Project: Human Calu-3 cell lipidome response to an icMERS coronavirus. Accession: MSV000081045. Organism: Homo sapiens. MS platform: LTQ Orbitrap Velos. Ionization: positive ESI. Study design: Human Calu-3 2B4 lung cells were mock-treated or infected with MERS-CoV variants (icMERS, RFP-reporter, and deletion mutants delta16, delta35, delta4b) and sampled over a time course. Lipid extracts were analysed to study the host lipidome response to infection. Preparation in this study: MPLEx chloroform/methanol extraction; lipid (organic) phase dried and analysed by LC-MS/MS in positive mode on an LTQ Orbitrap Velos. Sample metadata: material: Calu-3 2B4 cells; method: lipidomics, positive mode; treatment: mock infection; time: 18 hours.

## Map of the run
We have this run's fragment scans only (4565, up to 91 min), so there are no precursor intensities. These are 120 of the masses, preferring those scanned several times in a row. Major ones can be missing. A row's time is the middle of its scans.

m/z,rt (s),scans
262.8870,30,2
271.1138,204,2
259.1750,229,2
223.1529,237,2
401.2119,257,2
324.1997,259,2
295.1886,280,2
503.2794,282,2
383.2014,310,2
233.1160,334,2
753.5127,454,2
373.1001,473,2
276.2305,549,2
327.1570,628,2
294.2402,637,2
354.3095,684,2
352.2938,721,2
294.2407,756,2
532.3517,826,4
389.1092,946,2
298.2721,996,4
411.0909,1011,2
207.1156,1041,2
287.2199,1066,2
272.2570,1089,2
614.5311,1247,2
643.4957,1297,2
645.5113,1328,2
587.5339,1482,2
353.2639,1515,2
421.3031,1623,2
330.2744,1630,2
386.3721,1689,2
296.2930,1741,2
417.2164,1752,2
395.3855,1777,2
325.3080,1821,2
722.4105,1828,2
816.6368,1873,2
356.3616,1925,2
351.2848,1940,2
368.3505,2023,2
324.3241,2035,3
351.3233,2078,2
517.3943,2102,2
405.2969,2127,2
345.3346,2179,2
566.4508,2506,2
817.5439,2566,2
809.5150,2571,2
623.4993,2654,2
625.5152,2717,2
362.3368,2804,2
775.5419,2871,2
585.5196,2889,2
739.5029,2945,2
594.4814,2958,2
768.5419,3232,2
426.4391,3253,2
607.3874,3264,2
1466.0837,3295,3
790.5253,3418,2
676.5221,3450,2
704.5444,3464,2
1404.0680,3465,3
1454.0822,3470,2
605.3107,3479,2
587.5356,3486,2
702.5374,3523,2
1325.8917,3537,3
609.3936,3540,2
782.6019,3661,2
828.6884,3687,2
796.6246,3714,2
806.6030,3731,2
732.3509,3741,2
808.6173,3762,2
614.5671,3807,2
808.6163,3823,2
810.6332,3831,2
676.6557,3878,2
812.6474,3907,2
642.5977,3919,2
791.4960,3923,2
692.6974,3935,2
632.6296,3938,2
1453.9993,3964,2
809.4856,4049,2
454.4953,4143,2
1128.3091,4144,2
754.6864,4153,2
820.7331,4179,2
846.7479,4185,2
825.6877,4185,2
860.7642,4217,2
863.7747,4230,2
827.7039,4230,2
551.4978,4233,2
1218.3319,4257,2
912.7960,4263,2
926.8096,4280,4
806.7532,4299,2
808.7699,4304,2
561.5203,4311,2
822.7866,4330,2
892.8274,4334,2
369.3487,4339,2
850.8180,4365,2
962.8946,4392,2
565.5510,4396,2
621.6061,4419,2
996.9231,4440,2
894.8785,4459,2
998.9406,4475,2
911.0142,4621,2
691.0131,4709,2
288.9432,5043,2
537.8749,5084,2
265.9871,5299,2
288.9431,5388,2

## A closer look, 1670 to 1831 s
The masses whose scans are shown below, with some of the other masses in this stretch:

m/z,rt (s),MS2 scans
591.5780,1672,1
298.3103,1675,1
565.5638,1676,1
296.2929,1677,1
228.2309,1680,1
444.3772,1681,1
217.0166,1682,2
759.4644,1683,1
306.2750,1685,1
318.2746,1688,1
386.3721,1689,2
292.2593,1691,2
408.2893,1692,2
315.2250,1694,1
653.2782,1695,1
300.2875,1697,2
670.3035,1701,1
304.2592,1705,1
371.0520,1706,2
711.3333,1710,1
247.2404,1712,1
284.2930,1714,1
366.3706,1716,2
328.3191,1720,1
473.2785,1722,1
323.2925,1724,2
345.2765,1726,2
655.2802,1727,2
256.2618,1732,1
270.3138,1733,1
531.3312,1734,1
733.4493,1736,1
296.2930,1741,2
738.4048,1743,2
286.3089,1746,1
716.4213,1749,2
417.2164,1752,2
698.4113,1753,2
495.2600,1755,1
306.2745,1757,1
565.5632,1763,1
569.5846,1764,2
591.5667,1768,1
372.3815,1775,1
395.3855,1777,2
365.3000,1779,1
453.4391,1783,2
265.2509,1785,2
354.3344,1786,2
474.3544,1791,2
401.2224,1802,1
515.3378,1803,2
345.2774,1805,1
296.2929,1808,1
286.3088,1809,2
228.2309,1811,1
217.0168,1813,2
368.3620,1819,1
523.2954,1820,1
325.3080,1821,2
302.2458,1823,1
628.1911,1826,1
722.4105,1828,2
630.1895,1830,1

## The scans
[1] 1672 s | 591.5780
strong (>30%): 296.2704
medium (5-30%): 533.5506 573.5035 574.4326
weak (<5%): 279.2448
Ion formula probably C38H75N2O2+.

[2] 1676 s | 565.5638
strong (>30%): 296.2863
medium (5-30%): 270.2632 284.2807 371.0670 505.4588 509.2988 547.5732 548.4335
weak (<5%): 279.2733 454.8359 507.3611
Ion formula probably C36H73N2O2+. A better scan would help confirm this. Much of the strong signal is not assigned to this ion.

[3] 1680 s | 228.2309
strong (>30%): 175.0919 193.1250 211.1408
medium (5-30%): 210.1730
Ion formula C14H30NO+; adduct and structure open. A better scan would help confirm this. Much of the strong signal is not assigned to this ion.

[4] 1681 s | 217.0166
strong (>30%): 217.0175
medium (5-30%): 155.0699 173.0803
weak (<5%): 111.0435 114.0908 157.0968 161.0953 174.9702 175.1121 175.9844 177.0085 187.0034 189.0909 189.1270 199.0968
No confident formula. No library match.

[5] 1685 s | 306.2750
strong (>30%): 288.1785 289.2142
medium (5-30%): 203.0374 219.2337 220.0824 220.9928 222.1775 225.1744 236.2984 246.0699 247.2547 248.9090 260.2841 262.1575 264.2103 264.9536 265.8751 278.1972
Ion formula probably C18H37NNaO+. This ion alone may not settle the call. Much of the strong signal is not assigned to this ion.

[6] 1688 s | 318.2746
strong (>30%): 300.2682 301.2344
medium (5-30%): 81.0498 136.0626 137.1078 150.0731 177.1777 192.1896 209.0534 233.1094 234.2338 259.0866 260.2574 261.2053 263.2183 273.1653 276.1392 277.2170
Ion formula probably C19H37NNaO+. This ion alone may not settle the call.

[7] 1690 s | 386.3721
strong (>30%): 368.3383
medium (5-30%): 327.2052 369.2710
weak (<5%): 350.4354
Ion formula probably C22H48N3O2+. A better scan would help confirm this.

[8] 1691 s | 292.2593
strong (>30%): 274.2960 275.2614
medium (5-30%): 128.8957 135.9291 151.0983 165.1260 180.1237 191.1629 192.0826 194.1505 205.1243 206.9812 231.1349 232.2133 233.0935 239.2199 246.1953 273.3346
Ion formula probably C17H35NNaO+. This ion alone may not settle the call. Much of the strong signal is not assigned to this ion.

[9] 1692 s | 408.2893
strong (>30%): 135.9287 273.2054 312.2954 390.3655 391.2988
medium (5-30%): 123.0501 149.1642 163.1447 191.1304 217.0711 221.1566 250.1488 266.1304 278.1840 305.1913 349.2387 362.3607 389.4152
Ion formula C24H42NO2S+; adduct and structure open. A better scan would help confirm this. Much of the strong signal is not assigned to this ion.

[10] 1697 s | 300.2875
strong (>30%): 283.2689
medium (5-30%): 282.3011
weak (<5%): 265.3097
Ion formula probably C18H38NO2+. Much of the strong signal is not assigned to this ion.

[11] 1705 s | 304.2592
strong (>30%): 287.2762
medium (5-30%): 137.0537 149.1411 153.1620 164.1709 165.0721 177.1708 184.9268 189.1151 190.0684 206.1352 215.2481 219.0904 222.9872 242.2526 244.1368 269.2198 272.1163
Ion formula C18H35NNaO+; adduct and structure open. This ion alone may not settle the call. Much of the strong signal is not assigned to this ion.

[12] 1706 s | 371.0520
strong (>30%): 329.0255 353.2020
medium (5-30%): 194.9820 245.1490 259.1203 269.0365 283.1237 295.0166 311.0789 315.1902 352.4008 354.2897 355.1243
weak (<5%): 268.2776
Likely metal adduct ion. A better scan would help confirm this.

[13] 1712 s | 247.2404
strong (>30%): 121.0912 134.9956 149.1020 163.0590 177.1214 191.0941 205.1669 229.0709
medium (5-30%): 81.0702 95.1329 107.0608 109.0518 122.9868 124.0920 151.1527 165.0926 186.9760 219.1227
Ion formula C18H31+; adduct and structure open. A better scan would help confirm this. Much of the strong signal is not assigned to this ion.

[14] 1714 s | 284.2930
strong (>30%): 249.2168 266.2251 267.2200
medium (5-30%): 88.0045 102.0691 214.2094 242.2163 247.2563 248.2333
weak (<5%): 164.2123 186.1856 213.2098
Ion formula probably C18H38NO+. Much of the strong signal is not assigned to this ion.

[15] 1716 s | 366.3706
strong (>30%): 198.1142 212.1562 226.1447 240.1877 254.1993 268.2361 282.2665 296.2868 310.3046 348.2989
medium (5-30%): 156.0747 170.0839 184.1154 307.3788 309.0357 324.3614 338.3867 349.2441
Ion formula C24H48NO+; adduct and structure open. A better scan would help confirm this. Much of the strong signal is not assigned to this ion.

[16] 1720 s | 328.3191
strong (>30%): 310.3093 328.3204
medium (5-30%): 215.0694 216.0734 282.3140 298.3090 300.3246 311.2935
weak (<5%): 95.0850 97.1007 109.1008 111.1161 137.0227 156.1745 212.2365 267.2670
[M+H]+ of C20H41NO2; a weak lead is NAE 18:0, CCCCCCCCCCCCCCCCCC(=O)NCCO or something close to it.
Fragment ions:
328.3204: C20H42NO2+ precursor
311.2935: C20H39O2+ loss of NH3
310.3093: C20H40NO+ loss of H2O
300.3246: C19H42NO+ loss of CO
298.3090: C19H40NO+ loss of CH2O
282.3140: C19H40N+ loss of CH2O2
267.2670: C18H35O+ loss of C2H7NO
212.2365: C14H30N+
156.1745: C10H22N+
111.1161: C8H15+
109.1008: C8H13+
97.1007: C7H13+
95.0850: C7H11+

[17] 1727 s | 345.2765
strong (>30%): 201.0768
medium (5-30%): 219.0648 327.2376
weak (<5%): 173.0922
Ion formula C23H37O2+; adduct and structure open. A better scan would help confirm this. Much of the strong signal is not assigned to this ion.

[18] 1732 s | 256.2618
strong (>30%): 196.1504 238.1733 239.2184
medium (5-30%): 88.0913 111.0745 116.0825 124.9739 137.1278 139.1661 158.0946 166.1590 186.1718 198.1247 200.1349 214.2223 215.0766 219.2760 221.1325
Ion formula probably C16H34NO+. Much of the strong signal is not assigned to this ion.

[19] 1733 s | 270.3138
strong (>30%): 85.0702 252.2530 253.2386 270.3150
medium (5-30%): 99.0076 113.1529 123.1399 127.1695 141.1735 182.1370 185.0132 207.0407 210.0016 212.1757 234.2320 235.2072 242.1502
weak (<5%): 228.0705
Ion formula probably C18H40N+. Much of the strong signal is not assigned to this ion.

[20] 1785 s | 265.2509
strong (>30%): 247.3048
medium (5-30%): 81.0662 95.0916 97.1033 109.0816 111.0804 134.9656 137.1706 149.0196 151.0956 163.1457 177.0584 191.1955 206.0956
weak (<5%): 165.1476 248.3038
Ion formula C18H33O+; adduct and structure open. A better scan would help confirm this. Much of the strong signal is not assigned to this ion.

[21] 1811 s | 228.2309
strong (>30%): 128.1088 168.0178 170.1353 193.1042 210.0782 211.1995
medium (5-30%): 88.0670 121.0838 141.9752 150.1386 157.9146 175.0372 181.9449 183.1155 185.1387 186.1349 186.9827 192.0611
Ion formula probably C14H30NO+. A better scan would help confirm this. Much of the strong signal is not assigned to this ion.

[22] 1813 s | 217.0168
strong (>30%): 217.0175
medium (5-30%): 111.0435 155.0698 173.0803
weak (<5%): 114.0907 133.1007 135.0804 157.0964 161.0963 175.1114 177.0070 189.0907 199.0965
No confident formula. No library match.

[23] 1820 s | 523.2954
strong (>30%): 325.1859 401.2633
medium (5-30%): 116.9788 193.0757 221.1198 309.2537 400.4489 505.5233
Ranked ion formulas (unconfirmed): C25H44N2NaO8+, score 0.19. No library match.

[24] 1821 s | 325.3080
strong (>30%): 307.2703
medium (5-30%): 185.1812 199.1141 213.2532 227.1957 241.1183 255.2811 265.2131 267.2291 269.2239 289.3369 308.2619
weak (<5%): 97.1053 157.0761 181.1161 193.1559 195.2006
Ion formula probably C21H41O2+. A better scan would help confirm this. Much of the strong signal is not assigned to this ion.

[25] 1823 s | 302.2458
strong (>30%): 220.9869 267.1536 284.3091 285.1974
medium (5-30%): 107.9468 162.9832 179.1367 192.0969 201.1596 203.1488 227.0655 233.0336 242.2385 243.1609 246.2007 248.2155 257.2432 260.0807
Ion formula probably C20H32NO+. Much of the strong signal is not assigned to this ion.

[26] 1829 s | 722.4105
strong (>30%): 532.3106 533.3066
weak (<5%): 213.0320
Tentatively Antioxidant TH-1790, Cc1cc(C(C)(C)C)c(O)c(C)c1Cn1c(=O)n(Cc2c(C)cc(C(C)(C)C)c(O)c2C)c(=O)n(Cc2c(C)cc(C(C)(C)C)c(O)c2C)c1=O (C42H57N3O6, [M+Na]+). A better scan would help confirm this.
Fragment ions:
532.3106: C30H43N3NaO4+
Chance of each structure for C42H57N3O6 [M+Na]+:
Antioxidant TH-1790, Cc1cc(C(C)(C)C)c(O)c(C)c1Cn1c(=O)n(Cc2c(C)cc(C(C)(C)C)c(O)c2C)c(=O)n(Cc2c(C)cc(C(C)(C)C)c(O)c2C)c1=O, p=0.53
CCc1cc(Cn2c(=O)n(Cc3cc(CC)c(O)c(C(C)(C)C)c3)c(=O)n(Cc3cc(CC)c(O)c(C(C)(C)C)c3)c2=O)cc(C(C)(C)C)c1O, p=0.03
CC(C)c1cc(Cn2c(=O)n(Cc3cc(C(C)C)c(O)c(C(C)C)c3)c(=O)n(Cc3cc(C(C)C)c(O)c(C(C)C)c3)c2=O)cc(C(C)C)c1O, p=0.03
none of these, p=0.41

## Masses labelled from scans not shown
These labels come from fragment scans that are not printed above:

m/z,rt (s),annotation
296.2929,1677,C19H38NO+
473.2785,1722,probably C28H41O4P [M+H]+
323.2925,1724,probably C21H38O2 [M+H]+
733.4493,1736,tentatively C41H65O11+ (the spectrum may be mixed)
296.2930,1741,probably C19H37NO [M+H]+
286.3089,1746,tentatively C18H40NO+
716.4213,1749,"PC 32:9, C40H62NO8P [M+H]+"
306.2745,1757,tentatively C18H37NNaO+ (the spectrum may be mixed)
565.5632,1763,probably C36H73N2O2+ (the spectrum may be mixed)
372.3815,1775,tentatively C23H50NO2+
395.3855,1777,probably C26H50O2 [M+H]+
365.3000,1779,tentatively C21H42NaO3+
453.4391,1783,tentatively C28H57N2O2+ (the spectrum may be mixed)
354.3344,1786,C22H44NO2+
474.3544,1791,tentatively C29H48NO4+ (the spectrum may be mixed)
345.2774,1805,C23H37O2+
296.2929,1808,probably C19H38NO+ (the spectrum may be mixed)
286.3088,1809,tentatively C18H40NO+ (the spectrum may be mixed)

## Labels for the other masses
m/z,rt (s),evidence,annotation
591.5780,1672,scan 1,tentatively C38H75N2O2+
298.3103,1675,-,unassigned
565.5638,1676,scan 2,tentatively C36H73N2O2+ (the spectrum may be mixed)
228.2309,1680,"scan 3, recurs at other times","probably C14H30NO+ (the spectrum may be mixed) (perhaps background, or a peak's tail)"
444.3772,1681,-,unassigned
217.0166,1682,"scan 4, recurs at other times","unassigned (perhaps background, or a peak's tail)"
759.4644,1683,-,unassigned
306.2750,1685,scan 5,tentatively C18H37NNaO+ (the spectrum may be mixed)
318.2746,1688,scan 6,tentatively C19H37NNaO+
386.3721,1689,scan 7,tentatively C22H48N3O2+
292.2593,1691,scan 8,tentatively C17H35NNaO+ (the spectrum may be mixed)
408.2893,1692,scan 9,probably C24H42NO2S+ (the spectrum may be mixed)
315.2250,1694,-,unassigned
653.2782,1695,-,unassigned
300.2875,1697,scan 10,tentatively C18H38NO2+ (the spectrum may be mixed)
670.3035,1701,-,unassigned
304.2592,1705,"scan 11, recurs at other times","probably C18H35NNaO+ (the spectrum may be mixed) (perhaps background, or a peak's tail)"
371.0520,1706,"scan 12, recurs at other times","probably a metal adduct ion (perhaps background, or a peak's tail)"
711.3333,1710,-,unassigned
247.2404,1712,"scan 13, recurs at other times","probably C18H31+ (the spectrum may be mixed) (perhaps background, or a peak's tail)"
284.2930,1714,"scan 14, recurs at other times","tentatively C18H38NO+ (the spectrum may be mixed) (perhaps background, or a peak's tail)"
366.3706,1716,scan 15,probably C24H48NO+ (the spectrum may be mixed)
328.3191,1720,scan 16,"tentatively NAE 18:0 or an isomer, C20H41NO2 [M+H]+"
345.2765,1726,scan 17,probably C23H37O2+ (the spectrum may be mixed)
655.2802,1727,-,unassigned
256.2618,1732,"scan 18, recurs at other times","tentatively C16H34NO+ (the spectrum may be mixed) (perhaps background, or a peak's tail)"
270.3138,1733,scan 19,tentatively C18H40N+ (the spectrum may be mixed)
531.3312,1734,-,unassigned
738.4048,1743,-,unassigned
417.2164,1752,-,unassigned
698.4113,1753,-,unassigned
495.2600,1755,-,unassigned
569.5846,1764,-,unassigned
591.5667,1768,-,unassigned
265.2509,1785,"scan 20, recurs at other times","probably C18H33O+ (the spectrum may be mixed) (perhaps background, or a peak's tail)"
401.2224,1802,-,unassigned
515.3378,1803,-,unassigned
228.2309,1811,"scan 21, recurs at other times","tentatively C14H30NO+ (the spectrum may be mixed) (perhaps background, or a peak's tail)"
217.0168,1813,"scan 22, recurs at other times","unassigned (perhaps background, or a peak's tail)"
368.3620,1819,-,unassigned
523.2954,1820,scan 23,unassigned
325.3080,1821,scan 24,tentatively C21H41O2+ (the spectrum may be mixed)
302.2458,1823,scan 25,tentatively C20H32NO+ (the spectrum may be mixed)
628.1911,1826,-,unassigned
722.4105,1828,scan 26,"tentatively Antioxidant TH-1790, C42H57N3O6 [M+Na]+, usually a lab contaminant"
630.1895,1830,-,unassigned